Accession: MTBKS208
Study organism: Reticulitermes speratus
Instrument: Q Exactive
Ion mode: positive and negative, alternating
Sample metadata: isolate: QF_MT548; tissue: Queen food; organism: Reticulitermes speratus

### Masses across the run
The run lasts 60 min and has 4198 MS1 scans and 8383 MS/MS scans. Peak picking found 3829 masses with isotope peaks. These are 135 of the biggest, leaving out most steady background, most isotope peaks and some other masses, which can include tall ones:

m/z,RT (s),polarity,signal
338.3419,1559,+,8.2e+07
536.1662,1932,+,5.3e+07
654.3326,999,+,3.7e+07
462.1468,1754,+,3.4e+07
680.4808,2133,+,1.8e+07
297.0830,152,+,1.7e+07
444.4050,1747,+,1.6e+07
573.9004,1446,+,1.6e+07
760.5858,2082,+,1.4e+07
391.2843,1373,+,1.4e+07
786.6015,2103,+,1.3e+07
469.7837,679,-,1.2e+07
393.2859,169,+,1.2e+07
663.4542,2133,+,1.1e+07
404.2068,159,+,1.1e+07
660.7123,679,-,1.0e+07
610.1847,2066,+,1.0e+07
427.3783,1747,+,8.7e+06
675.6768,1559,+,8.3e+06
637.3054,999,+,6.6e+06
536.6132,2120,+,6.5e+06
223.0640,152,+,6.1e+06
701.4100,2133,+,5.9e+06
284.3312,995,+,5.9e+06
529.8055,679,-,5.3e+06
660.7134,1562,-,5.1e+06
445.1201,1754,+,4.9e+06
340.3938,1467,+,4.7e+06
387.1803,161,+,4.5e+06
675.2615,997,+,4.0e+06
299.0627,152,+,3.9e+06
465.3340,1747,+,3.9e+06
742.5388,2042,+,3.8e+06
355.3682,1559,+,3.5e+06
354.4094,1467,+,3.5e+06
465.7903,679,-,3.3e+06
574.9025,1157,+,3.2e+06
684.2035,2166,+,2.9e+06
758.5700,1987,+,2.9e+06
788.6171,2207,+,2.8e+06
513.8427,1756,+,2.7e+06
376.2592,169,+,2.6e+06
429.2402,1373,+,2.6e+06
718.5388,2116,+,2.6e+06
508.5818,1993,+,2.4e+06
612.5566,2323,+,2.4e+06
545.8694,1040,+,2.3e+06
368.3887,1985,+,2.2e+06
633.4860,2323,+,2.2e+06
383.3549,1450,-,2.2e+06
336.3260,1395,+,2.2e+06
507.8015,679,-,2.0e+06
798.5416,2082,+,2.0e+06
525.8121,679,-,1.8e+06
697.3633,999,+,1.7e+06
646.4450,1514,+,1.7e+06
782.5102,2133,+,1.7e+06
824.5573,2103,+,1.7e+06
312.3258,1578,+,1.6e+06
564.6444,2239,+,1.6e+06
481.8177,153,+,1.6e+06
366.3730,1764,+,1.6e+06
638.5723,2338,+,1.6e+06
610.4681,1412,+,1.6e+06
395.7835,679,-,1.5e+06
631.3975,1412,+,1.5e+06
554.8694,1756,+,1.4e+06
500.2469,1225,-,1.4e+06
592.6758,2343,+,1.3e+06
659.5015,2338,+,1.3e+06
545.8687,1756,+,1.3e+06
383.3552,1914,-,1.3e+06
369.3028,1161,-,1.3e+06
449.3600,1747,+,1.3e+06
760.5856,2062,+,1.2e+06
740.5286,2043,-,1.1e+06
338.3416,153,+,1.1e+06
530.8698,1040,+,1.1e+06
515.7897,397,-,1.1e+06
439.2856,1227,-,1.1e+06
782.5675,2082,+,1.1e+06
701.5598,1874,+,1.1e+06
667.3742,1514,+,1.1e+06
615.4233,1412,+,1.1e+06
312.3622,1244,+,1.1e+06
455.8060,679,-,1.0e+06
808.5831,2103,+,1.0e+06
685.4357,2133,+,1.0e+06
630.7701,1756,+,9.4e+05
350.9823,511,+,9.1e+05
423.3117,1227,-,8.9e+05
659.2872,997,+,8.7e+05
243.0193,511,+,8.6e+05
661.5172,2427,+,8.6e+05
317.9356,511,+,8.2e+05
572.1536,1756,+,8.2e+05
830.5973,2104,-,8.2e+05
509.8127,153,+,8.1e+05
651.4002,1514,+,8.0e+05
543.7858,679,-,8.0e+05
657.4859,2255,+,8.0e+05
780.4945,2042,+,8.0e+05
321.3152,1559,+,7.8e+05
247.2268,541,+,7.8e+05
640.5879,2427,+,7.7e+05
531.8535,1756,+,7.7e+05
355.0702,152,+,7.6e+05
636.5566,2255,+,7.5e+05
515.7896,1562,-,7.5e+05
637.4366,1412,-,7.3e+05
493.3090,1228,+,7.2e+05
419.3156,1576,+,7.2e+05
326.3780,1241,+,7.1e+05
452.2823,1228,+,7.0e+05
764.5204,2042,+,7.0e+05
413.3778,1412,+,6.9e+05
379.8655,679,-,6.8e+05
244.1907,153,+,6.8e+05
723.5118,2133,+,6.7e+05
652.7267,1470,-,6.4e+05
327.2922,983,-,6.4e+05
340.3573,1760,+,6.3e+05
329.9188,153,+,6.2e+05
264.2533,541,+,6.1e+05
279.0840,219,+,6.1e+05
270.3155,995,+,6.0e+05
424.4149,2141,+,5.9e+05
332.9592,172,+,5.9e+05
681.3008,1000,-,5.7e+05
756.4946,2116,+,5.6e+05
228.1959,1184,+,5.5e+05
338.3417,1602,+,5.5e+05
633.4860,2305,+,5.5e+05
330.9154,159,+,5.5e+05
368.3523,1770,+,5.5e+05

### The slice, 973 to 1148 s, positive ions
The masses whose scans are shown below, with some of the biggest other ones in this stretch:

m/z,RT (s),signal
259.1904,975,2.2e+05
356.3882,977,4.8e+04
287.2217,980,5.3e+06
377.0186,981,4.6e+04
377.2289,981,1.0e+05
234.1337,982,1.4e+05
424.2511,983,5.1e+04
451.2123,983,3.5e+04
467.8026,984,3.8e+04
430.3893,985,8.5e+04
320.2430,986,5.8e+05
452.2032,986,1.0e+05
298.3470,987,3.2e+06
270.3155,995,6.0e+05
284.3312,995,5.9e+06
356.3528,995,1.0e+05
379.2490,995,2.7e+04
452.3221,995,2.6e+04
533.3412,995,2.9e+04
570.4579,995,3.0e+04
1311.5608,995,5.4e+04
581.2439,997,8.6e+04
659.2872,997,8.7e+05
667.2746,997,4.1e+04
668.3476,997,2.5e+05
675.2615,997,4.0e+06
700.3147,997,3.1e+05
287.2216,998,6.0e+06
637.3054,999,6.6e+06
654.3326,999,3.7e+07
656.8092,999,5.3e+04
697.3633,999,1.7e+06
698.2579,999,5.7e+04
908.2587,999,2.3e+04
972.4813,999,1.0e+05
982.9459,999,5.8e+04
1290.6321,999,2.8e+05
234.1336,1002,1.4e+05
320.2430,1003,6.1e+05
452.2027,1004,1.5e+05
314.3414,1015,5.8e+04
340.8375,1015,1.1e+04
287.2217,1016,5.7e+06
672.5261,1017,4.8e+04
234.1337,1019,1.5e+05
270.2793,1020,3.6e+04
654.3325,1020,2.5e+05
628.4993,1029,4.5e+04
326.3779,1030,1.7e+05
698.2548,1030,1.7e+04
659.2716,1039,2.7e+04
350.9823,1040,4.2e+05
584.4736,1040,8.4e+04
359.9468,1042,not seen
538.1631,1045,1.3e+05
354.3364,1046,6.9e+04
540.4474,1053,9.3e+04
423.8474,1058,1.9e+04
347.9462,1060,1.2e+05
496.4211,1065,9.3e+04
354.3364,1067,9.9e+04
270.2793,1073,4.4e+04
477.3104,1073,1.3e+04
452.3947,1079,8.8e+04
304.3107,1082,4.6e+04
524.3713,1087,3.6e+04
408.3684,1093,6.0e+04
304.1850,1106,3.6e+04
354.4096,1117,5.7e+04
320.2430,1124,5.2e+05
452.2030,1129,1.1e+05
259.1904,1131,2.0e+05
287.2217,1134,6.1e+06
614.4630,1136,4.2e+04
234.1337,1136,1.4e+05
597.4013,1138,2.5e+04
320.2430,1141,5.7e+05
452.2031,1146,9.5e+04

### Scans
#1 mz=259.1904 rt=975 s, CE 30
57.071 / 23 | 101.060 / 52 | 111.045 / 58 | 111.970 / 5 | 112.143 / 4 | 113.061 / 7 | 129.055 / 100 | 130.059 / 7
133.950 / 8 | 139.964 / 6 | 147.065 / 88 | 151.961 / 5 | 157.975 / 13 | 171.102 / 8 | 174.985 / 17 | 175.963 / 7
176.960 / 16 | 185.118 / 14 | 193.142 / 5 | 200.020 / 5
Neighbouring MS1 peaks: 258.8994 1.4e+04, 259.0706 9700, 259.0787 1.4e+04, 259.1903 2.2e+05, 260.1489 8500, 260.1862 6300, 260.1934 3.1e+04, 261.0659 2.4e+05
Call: Ion C14H27O4+, likely [M+H]+ of C14H26O4; structure open. Likely class: Fatty Acyls.
Peaks:
m/z 185.118 C10H17O3+ loss of C4H10O
m/z 171.102 C9H15O3+ loss of C5H12O
m/z 147.065 C6H11O4+
m/z 129.055 C6H9O3+
m/z 113.061 C6H9O2+
m/z 111.045 C6H7O2+
m/z 101.060 C5H9O2+
m/z 57.071 C4H9+
Structure candidates for C14H26O4 [M+H]+, most likely first:
Diisobutyl adipate, CC(C)COC(=O)CCCCC(=O)OCC(C)C 49%
dibutyladipate, CCCCOC(=O)CCCCC(=O)OCCCC 13%
not listed 38%

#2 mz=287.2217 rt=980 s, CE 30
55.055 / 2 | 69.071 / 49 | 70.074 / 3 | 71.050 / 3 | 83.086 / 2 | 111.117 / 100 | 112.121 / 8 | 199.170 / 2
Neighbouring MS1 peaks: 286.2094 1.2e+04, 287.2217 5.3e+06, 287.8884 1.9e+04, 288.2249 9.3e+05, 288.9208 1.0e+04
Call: 2,2,4-Trimethyl-1,3-pentadienol diisobutyrate, CC(C)C(=O)OCC(C)(C)C(OC(=O)C(C)C)C(C)C; C16H30O4, [M+H]+. No standard was run.
Peaks:
m/z 111.117 C8H15+
m/z 69.071 C5H9+
Structure candidates for C16H30O4 [M+H]+, most likely first:
2,2,4-Trimethyl-1,3-pentadienol diisobutyrate, CC(C)C(=O)OCC(C)(C)C(OC(=O)C(C)C)C(C)C 93%
not listed 7%

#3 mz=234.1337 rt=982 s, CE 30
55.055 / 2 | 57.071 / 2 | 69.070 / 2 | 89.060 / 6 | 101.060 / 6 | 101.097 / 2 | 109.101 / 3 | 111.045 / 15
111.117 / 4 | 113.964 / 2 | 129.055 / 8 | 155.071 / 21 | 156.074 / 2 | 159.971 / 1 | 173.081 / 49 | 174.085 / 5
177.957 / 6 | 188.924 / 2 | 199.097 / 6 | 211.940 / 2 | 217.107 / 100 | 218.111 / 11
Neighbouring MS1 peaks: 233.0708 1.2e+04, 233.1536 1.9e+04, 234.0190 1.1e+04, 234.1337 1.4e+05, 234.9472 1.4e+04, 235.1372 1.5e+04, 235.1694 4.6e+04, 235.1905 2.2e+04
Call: Ion formula C10H20NO5+; adduct and structure open.
Peaks:
m/z 217.107 C10H17O5+ loss of NH3
m/z 199.097 C10H15O4+ loss of H2O + NH3
m/z 173.081 C8H13O4+ loss of C2H7NO
m/z 155.071 C8H11O3+
m/z 129.055 C6H9O3+
m/z 111.117 C8H15+
m/z 111.045 C6H7O2+
m/z 101.060 C5H9O2+
m/z 89.060 C4H9O2+

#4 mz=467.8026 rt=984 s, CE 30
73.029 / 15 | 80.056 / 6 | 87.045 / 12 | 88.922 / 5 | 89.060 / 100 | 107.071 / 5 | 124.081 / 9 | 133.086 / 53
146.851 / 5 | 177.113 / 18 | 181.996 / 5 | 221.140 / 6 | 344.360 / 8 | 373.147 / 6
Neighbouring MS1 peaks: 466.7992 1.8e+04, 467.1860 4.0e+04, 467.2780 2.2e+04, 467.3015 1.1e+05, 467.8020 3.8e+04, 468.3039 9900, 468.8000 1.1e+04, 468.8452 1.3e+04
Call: No annotation. The spectrum may be mixed.

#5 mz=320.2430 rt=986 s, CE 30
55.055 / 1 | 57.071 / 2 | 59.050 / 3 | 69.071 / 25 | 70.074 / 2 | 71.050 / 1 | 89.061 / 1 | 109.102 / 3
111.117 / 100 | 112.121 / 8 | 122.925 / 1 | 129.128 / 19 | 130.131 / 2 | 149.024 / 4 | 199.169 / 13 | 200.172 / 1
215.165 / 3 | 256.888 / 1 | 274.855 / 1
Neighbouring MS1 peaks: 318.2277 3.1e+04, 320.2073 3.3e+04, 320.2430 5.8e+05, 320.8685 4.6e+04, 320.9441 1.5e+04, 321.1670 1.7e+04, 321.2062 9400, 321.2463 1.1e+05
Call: Ion C16H34NO5+, likely [M+NH4]+ of C16H30O5; structure open.
Peaks:
m/z 199.169 C12H23O2+
m/z 129.128 C8H17O+
m/z 111.117 C8H15+
m/z 69.071 C5H9+

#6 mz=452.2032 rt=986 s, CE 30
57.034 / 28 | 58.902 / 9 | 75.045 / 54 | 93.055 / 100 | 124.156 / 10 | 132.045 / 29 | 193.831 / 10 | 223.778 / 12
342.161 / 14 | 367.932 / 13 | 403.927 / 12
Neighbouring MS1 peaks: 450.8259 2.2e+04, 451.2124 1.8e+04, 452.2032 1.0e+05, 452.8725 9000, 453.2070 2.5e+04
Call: Ion C21H30N3O8+, likely [M+NH4]+ of C21H26N2O8; structure open. A better scan would help confirm this.
Peaks:
m/z 132.045 C8H6NO+
m/z 93.055 C3H9O3+
m/z 75.045 C3H7O2+
m/z 57.034 C3H5O+
Structure candidates for C21H26N2O8 [M+NH4]+, most likely first:
O=C(Nc1ccc(Cc2ccc(NC(=O)OCC(O)CO)cc2)cc1)OCC(O)CO (in silico) 17%
O=C(Nc1ccc(Cc2ccc(NC(=O)OC(CO)CO)cc2)cc1)OC(CO)CO 5%
not listed 78%

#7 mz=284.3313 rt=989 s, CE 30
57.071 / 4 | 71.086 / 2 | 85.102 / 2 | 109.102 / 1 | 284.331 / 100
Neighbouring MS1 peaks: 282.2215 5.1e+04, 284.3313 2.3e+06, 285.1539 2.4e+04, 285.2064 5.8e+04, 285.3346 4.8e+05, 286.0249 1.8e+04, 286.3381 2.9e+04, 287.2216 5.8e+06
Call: Ion formula C19H42N+; adduct and structure open.
Peaks:
m/z 284.331 C19H42N+ precursor
m/z 85.102 C6H13+
m/z 71.086 C5H11+
m/z 57.071 C4H9+

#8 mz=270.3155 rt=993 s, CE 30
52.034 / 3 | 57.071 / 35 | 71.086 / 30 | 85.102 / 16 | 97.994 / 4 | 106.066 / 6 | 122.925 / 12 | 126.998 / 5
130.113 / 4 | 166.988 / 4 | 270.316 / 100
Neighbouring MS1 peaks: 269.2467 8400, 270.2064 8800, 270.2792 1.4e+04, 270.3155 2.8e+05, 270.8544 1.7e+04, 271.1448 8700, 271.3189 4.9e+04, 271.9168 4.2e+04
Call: Ion formula C18H40N+; adduct and structure open. Likely class: Organonitrogen compounds.
Peaks:
m/z 270.316 C18H40N+ precursor
m/z 85.102 C6H13+
m/z 71.086 C5H11+
m/z 57.071 C4H9+

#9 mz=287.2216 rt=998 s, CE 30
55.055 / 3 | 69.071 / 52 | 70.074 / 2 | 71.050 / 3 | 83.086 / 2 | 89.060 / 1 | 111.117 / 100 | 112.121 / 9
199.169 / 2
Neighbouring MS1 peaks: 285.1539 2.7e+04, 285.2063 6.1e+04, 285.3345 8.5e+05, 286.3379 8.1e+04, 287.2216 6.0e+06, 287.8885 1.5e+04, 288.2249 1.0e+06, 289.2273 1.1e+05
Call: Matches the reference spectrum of 2,2,4-Trimethyl-1,3-pentadienol diisobutyrate. Formula C16H30O4, ion [M+H]+, structure CC(C)C(=O)OCC(C)(C)C(OC(=O)C(C)C)C(C)C.
Peaks:
m/z 111.117 C8H15+
m/z 71.050 C4H7O+ from *C(=O)C(C)C
m/z 69.071 C5H9+
m/z 55.055 C4H7+

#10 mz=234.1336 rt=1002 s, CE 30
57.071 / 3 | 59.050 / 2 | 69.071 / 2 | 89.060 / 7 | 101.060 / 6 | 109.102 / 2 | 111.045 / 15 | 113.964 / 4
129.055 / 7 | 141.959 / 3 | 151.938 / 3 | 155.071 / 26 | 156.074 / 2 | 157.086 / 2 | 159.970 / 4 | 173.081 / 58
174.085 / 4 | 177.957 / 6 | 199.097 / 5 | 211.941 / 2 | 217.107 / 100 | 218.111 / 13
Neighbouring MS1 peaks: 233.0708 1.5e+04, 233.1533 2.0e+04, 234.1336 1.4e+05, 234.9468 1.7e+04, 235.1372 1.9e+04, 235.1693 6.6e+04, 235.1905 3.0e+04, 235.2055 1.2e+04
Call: Ion formula C10H20NO5+; adduct and structure open.
Peaks:
m/z 217.107 C10H17O5+ loss of NH3
m/z 199.097 C10H15O4+ loss of H2O + NH3
m/z 173.081 C8H13O4+ loss of C2H7NO
m/z 155.071 C8H11O3+
m/z 129.055 C6H9O3+
m/z 111.045 C6H7O2+
m/z 101.060 C5H9O2+
m/z 89.060 C4H9O2+

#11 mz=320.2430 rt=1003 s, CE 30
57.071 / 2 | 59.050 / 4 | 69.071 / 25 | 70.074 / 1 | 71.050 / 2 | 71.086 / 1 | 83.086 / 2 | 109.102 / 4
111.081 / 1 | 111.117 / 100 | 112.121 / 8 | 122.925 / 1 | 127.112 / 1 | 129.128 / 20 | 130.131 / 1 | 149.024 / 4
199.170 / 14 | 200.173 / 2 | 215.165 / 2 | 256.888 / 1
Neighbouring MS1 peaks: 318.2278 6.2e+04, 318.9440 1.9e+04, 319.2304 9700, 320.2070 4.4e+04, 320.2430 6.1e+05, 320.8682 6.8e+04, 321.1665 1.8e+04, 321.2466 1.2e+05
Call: Ion C16H34NO5+, likely [M+NH4]+ of C16H30O5; structure open.
Peaks:
m/z 199.170 C12H23O2+
m/z 129.128 C8H17O+
m/z 111.117 C8H15+
m/z 109.102 C8H13+
m/z 69.071 C5H9+
m/z 59.050 C3H7O+

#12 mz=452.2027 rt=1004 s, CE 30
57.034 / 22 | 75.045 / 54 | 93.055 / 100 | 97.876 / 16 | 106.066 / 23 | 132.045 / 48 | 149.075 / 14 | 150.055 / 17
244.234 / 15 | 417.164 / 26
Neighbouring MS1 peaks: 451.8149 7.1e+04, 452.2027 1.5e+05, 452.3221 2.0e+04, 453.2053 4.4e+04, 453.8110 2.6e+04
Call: Ion C21H30N3O8+, likely [M+NH4]+ of C21H26N2O8; structure open.
Peaks:
m/z 150.055 C8H8NO2+
m/z 132.045 C8H6NO+
m/z 106.066 C7H8N+
m/z 93.055 C3H9O3+
m/z 75.045 C3H7O2+
m/z 57.034 C3H5O+
Structure candidates for C21H26N2O8 [M+NH4]+, most likely first:
O=C(Nc1ccc(Cc2ccc(NC(=O)OCC(O)CO)cc2)cc1)OCC(O)CO (in silico) 21%
O=C(Nc1ccc(Cc2ccc(NC(=O)OC(CO)CO)cc2)cc1)OC(CO)CO 6%
not listed 73%

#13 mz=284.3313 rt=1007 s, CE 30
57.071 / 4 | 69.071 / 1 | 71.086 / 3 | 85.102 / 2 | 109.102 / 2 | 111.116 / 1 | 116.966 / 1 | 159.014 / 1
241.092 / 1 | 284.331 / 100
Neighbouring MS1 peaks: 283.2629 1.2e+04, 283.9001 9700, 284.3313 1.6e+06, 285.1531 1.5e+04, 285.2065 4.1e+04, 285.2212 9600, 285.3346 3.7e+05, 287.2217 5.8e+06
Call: Ion formula C19H42N+; adduct and structure open.
Peaks:
m/z 284.331 C19H42N+ precursor
m/z 111.116 C8H15+
m/z 85.102 C6H13+
m/z 71.086 C5H11+
m/z 69.071 C5H9+
m/z 57.071 C4H9+

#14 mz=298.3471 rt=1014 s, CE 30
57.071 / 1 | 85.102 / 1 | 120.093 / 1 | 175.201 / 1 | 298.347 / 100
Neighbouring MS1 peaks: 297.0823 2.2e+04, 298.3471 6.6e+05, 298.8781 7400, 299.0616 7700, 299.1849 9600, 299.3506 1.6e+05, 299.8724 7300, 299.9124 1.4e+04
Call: Ion formula C20H44N+; adduct and structure open.
Peaks:
m/z 298.347 C20H44N+ precursor
m/z 85.102 C6H13+
m/z 57.071 C4H9+

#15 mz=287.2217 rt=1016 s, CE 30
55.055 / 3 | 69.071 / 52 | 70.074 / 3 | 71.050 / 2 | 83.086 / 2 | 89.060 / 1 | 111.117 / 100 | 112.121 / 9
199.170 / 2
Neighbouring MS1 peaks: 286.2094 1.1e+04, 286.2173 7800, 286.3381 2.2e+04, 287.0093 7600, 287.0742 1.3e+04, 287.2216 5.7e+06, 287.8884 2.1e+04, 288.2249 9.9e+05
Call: Putatively 2,2,4-Trimethyl-1,3-pentadienol diisobutyrate (C16H30O4, [M+H]+): CC(C)C(=O)OCC(C)(C)C(OC(=O)C(C)C)C(C)C.
Peaks:
m/z 111.117 C8H15+
m/z 71.050 C4H7O+ from *C(=O)C(C)C
m/z 69.071 C5H9+
m/z 55.055 C4H7+

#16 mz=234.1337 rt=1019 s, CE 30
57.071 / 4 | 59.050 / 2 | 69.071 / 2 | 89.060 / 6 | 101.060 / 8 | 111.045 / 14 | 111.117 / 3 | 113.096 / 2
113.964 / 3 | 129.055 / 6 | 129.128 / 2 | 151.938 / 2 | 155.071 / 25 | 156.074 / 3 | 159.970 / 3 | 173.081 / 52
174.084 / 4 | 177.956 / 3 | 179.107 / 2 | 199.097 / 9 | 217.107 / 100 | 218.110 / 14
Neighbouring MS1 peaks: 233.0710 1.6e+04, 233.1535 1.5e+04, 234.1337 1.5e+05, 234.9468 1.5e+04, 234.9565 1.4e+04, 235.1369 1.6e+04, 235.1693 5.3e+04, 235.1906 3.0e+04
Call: Ion formula C10H20NO5+; adduct and structure open.
Peaks:
m/z 217.107 C10H17O5+ loss of NH3
m/z 199.097 C10H15O4+ loss of H2O + NH3
m/z 173.081 C8H13O4+ loss of C2H7NO
m/z 155.071 C8H11O3+
m/z 129.055 C6H9O3+
m/z 111.045 C6H7O2+
m/z 101.060 C5H9O2+
m/z 89.060 C4H9O2+

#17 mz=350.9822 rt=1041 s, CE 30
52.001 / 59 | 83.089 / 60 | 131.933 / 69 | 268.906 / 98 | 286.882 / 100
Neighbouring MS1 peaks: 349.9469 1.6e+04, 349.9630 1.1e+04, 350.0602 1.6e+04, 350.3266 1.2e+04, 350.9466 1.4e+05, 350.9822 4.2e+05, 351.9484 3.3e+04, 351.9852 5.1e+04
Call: Reads as inorganic or metal-containing ion.

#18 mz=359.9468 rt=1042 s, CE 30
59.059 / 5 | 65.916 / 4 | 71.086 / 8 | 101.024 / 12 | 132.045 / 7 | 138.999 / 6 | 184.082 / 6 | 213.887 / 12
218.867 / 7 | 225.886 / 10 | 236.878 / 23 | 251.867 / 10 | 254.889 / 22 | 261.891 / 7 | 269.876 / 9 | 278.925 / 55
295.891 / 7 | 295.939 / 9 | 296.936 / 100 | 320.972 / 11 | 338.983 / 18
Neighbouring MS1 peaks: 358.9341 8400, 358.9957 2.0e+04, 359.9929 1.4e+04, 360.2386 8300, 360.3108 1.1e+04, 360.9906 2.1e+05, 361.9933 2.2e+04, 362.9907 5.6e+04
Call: Reads as inorganic or metal-containing ion.

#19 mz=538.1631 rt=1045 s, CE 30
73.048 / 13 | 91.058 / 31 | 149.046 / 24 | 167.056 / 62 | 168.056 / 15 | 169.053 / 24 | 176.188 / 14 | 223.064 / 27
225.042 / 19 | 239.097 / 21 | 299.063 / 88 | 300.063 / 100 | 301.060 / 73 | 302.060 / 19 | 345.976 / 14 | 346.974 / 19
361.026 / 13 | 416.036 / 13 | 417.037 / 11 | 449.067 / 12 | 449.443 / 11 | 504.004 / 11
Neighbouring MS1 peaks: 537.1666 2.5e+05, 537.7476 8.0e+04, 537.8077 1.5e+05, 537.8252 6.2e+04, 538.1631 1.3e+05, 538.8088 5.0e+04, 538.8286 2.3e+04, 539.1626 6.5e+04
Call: Unknown. The spectrum may be mixed.

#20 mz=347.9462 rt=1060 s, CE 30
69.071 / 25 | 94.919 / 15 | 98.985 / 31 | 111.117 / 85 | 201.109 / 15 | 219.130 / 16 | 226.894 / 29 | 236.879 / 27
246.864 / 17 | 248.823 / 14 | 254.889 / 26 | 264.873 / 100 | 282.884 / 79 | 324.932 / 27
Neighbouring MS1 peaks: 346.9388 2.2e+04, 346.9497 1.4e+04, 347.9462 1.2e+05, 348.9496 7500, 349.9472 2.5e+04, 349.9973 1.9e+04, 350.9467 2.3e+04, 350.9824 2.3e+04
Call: Reads as inorganic or metal-containing ion.

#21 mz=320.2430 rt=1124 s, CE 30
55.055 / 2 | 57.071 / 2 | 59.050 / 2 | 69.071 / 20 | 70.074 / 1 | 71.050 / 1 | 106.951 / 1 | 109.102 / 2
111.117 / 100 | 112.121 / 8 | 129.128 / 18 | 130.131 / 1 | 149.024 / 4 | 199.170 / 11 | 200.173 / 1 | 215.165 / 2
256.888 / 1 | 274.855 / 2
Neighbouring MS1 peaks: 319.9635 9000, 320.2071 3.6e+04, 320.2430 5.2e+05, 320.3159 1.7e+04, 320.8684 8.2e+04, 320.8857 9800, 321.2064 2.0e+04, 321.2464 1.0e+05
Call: Ion C16H34NO5+, likely [M+NH4]+ of C16H30O5; structure open.
Peaks:
m/z 199.170 C12H23O2+
m/z 129.128 C8H17O+
m/z 111.117 C8H15+
m/z 69.071 C5H9+

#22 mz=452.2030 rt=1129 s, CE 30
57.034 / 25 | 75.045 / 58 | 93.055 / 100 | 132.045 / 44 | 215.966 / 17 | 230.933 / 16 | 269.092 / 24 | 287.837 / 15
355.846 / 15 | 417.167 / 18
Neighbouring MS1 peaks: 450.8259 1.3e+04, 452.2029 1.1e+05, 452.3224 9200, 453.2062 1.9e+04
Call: Ion C21H30N3O8+, likely [M+NH4]+ of C21H26N2O8; structure open.
Peaks:
m/z 417.167 C21H25N2O7+ loss of H2O + NH3
m/z 132.045 C8H6NO+
m/z 93.055 C3H9O3+
m/z 75.045 C3H7O2+
m/z 57.034 C3H5O+
Structure candidates for C21H26N2O8 [M+NH4]+, most likely first:
O=C(Nc1ccc(Cc2ccc(NC(=O)OCC(O)CO)cc2)cc1)OCC(O)CO (in silico) 21%
O=C(Nc1ccc(Cc2ccc(NC(=O)OC(CO)CO)cc2)cc1)OC(CO)CO 6%
not listed 73%

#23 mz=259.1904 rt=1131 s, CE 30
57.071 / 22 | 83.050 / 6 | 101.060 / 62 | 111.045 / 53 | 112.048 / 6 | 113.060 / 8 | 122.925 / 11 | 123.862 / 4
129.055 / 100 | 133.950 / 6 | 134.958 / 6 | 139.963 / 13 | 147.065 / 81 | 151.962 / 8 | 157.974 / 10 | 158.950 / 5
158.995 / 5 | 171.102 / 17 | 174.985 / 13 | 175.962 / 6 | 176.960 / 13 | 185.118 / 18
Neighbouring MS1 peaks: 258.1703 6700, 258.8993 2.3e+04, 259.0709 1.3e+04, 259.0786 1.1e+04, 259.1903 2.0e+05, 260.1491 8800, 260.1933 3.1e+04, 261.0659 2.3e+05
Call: Ion C14H27O4+, likely [M+H]+ of C14H26O4; structure open. Likely class: Fatty Acyls.
Peaks:
m/z 185.118 C10H17O3+ loss of C4H10O
m/z 171.102 C9H15O3+ loss of C5H12O
m/z 147.065 C6H11O4+
m/z 129.055 C6H9O3+
m/z 113.060 C6H9O2+
m/z 111.045 C6H7O2+
m/z 101.060 C5H9O2+
m/z 83.050 C5H7O+
m/z 57.071 C4H9+
Structure candidates for C14H26O4 [M+H]+, most likely first:
Diisobutyl adipate, CC(C)COC(=O)CCCCC(=O)OCC(C)C 49%
dibutyladipate, CCCCOC(=O)CCCCC(=O)OCCCC 13%
not listed 38%

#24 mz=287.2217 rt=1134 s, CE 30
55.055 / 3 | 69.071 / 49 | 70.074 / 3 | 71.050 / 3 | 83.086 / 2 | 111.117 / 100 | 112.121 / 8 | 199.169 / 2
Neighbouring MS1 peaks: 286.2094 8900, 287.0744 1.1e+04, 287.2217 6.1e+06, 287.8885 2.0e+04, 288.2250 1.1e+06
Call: 2,2,4-Trimethyl-1,3-pentadienol diisobutyrate, CC(C)C(=O)OCC(C)(C)C(OC(=O)C(C)C)C(C)C; C16H30O4, [M+H]+. No standard was run. Likely class: Carboxylic acids and derivatives.
Peaks:
m/z 111.117 C8H15+
m/z 69.071 C5H9+
Structure candidates for C16H30O4 [M+H]+, most likely first:
2,2,4-Trimethyl-1,3-pentadienol diisobutyrate, CC(C)C(=O)OCC(C)(C)C(OC(=O)C(C)C)C(C)C 93%
not listed 7%

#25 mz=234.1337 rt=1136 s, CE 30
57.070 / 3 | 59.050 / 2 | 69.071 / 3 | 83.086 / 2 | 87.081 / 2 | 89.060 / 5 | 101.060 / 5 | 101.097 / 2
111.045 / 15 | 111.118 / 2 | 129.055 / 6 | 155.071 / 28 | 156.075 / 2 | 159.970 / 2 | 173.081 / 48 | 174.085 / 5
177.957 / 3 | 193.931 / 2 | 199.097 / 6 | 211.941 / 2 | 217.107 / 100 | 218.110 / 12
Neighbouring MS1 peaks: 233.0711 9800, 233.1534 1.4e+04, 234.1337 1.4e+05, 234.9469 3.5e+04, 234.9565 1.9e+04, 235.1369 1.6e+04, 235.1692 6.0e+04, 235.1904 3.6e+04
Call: Ion formula C10H20NO5+; adduct and structure open.
Peaks:
m/z 217.107 C10H17O5+ loss of NH3
m/z 199.097 C10H15O4+ loss of H2O + NH3
m/z 173.081 C8H13O4+ loss of C2H7NO
m/z 155.071 C8H11O3+
m/z 129.055 C6H9O3+
m/z 111.045 C6H7O2+
m/z 101.060 C5H9O2+
m/z 89.060 C4H9O2+

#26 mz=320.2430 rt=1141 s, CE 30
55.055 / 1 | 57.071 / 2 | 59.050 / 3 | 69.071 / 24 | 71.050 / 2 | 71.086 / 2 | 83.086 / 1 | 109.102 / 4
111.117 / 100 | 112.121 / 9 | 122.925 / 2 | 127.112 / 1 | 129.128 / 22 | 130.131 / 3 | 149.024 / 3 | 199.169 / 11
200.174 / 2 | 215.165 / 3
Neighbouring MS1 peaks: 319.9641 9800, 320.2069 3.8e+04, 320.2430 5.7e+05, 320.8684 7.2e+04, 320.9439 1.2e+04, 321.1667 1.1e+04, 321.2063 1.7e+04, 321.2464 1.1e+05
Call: Ion C16H34NO5+, likely [M+NH4]+ of C16H30O5; structure open.
Peaks:
m/z 199.169 C12H23O2+
m/z 129.128 C8H17O+
m/z 111.117 C8H15+
m/z 69.071 C5H9+

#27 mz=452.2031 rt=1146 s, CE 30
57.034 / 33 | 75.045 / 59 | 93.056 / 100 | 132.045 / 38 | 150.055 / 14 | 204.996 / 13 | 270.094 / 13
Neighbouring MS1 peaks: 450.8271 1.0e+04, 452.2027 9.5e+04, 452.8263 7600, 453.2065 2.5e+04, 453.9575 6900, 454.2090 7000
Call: Ion C21H30N3O8+, likely [M+NH4]+ of C21H26N2O8; structure open. A better scan would help confirm this.
Peaks:
m/z 270.094 C7H16N3O8+
m/z 204.996 C4H3N3O7+•
m/z 150.055 C8H8NO2+
m/z 132.045 C8H6NO+
m/z 93.056 C3H9O3+
m/z 75.045 C3H7O2+
m/z 57.034 C3H5O+
Structure candidates for C21H26N2O8 [M+NH4]+, most likely first:
O=C(Nc1ccc(Cc2ccc(NC(=O)OCC(O)CO)cc2)cc1)OCC(O)CO (in silico) 17%
O=C(Nc1ccc(Cc2ccc(NC(=O)OC(CO)CO)cc2)cc1)OC(CO)CO 5%
not listed 78%

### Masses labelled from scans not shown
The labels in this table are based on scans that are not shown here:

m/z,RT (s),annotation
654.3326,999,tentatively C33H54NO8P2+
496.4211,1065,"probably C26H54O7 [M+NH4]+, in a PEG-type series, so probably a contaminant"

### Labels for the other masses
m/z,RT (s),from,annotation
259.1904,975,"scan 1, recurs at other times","probably C14H26O4 [M+H]+ (perhaps background, or a peak's tail)"
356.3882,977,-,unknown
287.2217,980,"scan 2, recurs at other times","2,2,4-Trimethyl-1,3-pentadienol diisobutyrate, C16H30O4 [M+H]+, usually a lab contaminant (perhaps background, or a peak's tail)"
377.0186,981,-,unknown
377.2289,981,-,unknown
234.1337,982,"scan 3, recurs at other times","C10H20NO5+ (perhaps background, or a peak's tail)"
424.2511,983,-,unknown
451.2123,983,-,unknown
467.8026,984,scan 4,unknown
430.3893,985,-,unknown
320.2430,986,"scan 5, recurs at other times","probably C16H30O5 [M+NH4]+ (perhaps background, or a peak's tail)"
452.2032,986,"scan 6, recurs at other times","probably C21H26N2O8 [M+NH4]+ (perhaps background, or a peak's tail)"
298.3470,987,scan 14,C20H44N+
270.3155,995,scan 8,C18H40N+
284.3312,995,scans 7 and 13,C19H42N+
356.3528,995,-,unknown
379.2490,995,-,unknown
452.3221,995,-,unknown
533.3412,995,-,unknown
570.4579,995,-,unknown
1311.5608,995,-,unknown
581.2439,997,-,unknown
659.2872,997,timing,probably [M+Na]+ of the molecule that gives 654.3326 (tentatively C33H50O8P2)
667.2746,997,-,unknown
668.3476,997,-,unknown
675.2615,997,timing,probably [M+K]+ of the molecule that gives 654.3326 (tentatively C33H50O8P2)
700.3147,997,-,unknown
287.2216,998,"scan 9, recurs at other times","putatively 2,2,4-Trimethyl-1,3-pentadienol diisobutyrate, C16H30O4 [M+H]+, usually a lab contaminant (perhaps background, or a peak's tail)"
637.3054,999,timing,probably [M+H]+ of the molecule that gives 654.3326 (tentatively C33H50O8P2)
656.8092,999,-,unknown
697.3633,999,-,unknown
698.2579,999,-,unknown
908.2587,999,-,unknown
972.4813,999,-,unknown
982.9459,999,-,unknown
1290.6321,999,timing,probably [2M+NH4]+ of the molecule that gives 654.3326 (tentatively C33H50O8P2)
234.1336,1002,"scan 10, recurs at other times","C10H20NO5+ (perhaps background, or a peak's tail)"
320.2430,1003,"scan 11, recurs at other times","probably C16H30O5 [M+NH4]+ (perhaps background, or a peak's tail)"
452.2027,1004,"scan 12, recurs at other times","probably C21H26N2O8 [M+NH4]+ (perhaps background, or a peak's tail)"
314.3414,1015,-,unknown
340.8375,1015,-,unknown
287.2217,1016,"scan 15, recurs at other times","putatively 2,2,4-Trimethyl-1,3-pentadienol diisobutyrate, C16H30O4 [M+H]+, usually a lab contaminant (perhaps background, or a peak's tail)"
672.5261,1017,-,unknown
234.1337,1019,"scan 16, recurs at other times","C10H20NO5+ (perhaps background, or a peak's tail)"
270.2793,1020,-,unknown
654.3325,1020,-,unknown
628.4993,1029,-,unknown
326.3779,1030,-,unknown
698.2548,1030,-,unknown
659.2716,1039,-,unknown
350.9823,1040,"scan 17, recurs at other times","probably an inorganic or metal-containing ion (perhaps background, or a peak's tail)"
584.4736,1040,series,"likely an ethoxylated polymer, in a series 44.026 Da apart in neutral mass"
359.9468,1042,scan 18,"probably an inorganic or metal-containing ion (not in the survey scan, so doubtful)"
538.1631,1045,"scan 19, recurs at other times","unknown (perhaps background, or a peak's tail)"
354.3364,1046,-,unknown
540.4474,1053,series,"likely an ethoxylated polymer, in a series 44.026 Da apart in neutral mass"
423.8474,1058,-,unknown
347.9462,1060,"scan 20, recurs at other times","probably an inorganic or metal-containing ion (perhaps background, or a peak's tail)"
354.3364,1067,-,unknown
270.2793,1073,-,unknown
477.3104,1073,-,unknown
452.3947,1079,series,"likely an ethoxylated polymer, in a series 44.026 Da apart in neutral mass"
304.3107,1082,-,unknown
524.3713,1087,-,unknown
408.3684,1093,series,"likely an ethoxylated polymer, in a series 44.026 Da apart in neutral mass"
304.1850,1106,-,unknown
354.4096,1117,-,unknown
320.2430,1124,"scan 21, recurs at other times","probably C16H30O5 [M+NH4]+ (perhaps background, or a peak's tail)"
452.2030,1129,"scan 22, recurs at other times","probably C21H26N2O8 [M+NH4]+ (perhaps background, or a peak's tail)"
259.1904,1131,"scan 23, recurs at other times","probably C14H26O4 [M+H]+ (perhaps background, or a peak's tail)"
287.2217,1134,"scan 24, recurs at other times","2,2,4-Trimethyl-1,3-pentadienol diisobutyrate, C16H30O4 [M+H]+, usually a lab contaminant (perhaps background, or a peak's tail)"
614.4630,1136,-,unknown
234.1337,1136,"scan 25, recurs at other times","C10H20NO5+ (perhaps background, or a peak's tail)"
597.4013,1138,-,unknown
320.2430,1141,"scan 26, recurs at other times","probably C16H30O5 [M+NH4]+ (perhaps background, or a peak's tail)"
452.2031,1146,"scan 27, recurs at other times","probably C21H26N2O8 [M+NH4]+ (perhaps background, or a peak's tail)"

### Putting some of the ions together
- At 999 s, 5 masses probably come from one molecule, C33H50O8P2: 654.3326 [M+NH4]+, 637.3054 [M+H]+, 659.2872 [M+Na]+, 675.2615 [M+K]+ and 1290.6321 [2M+NH4]+.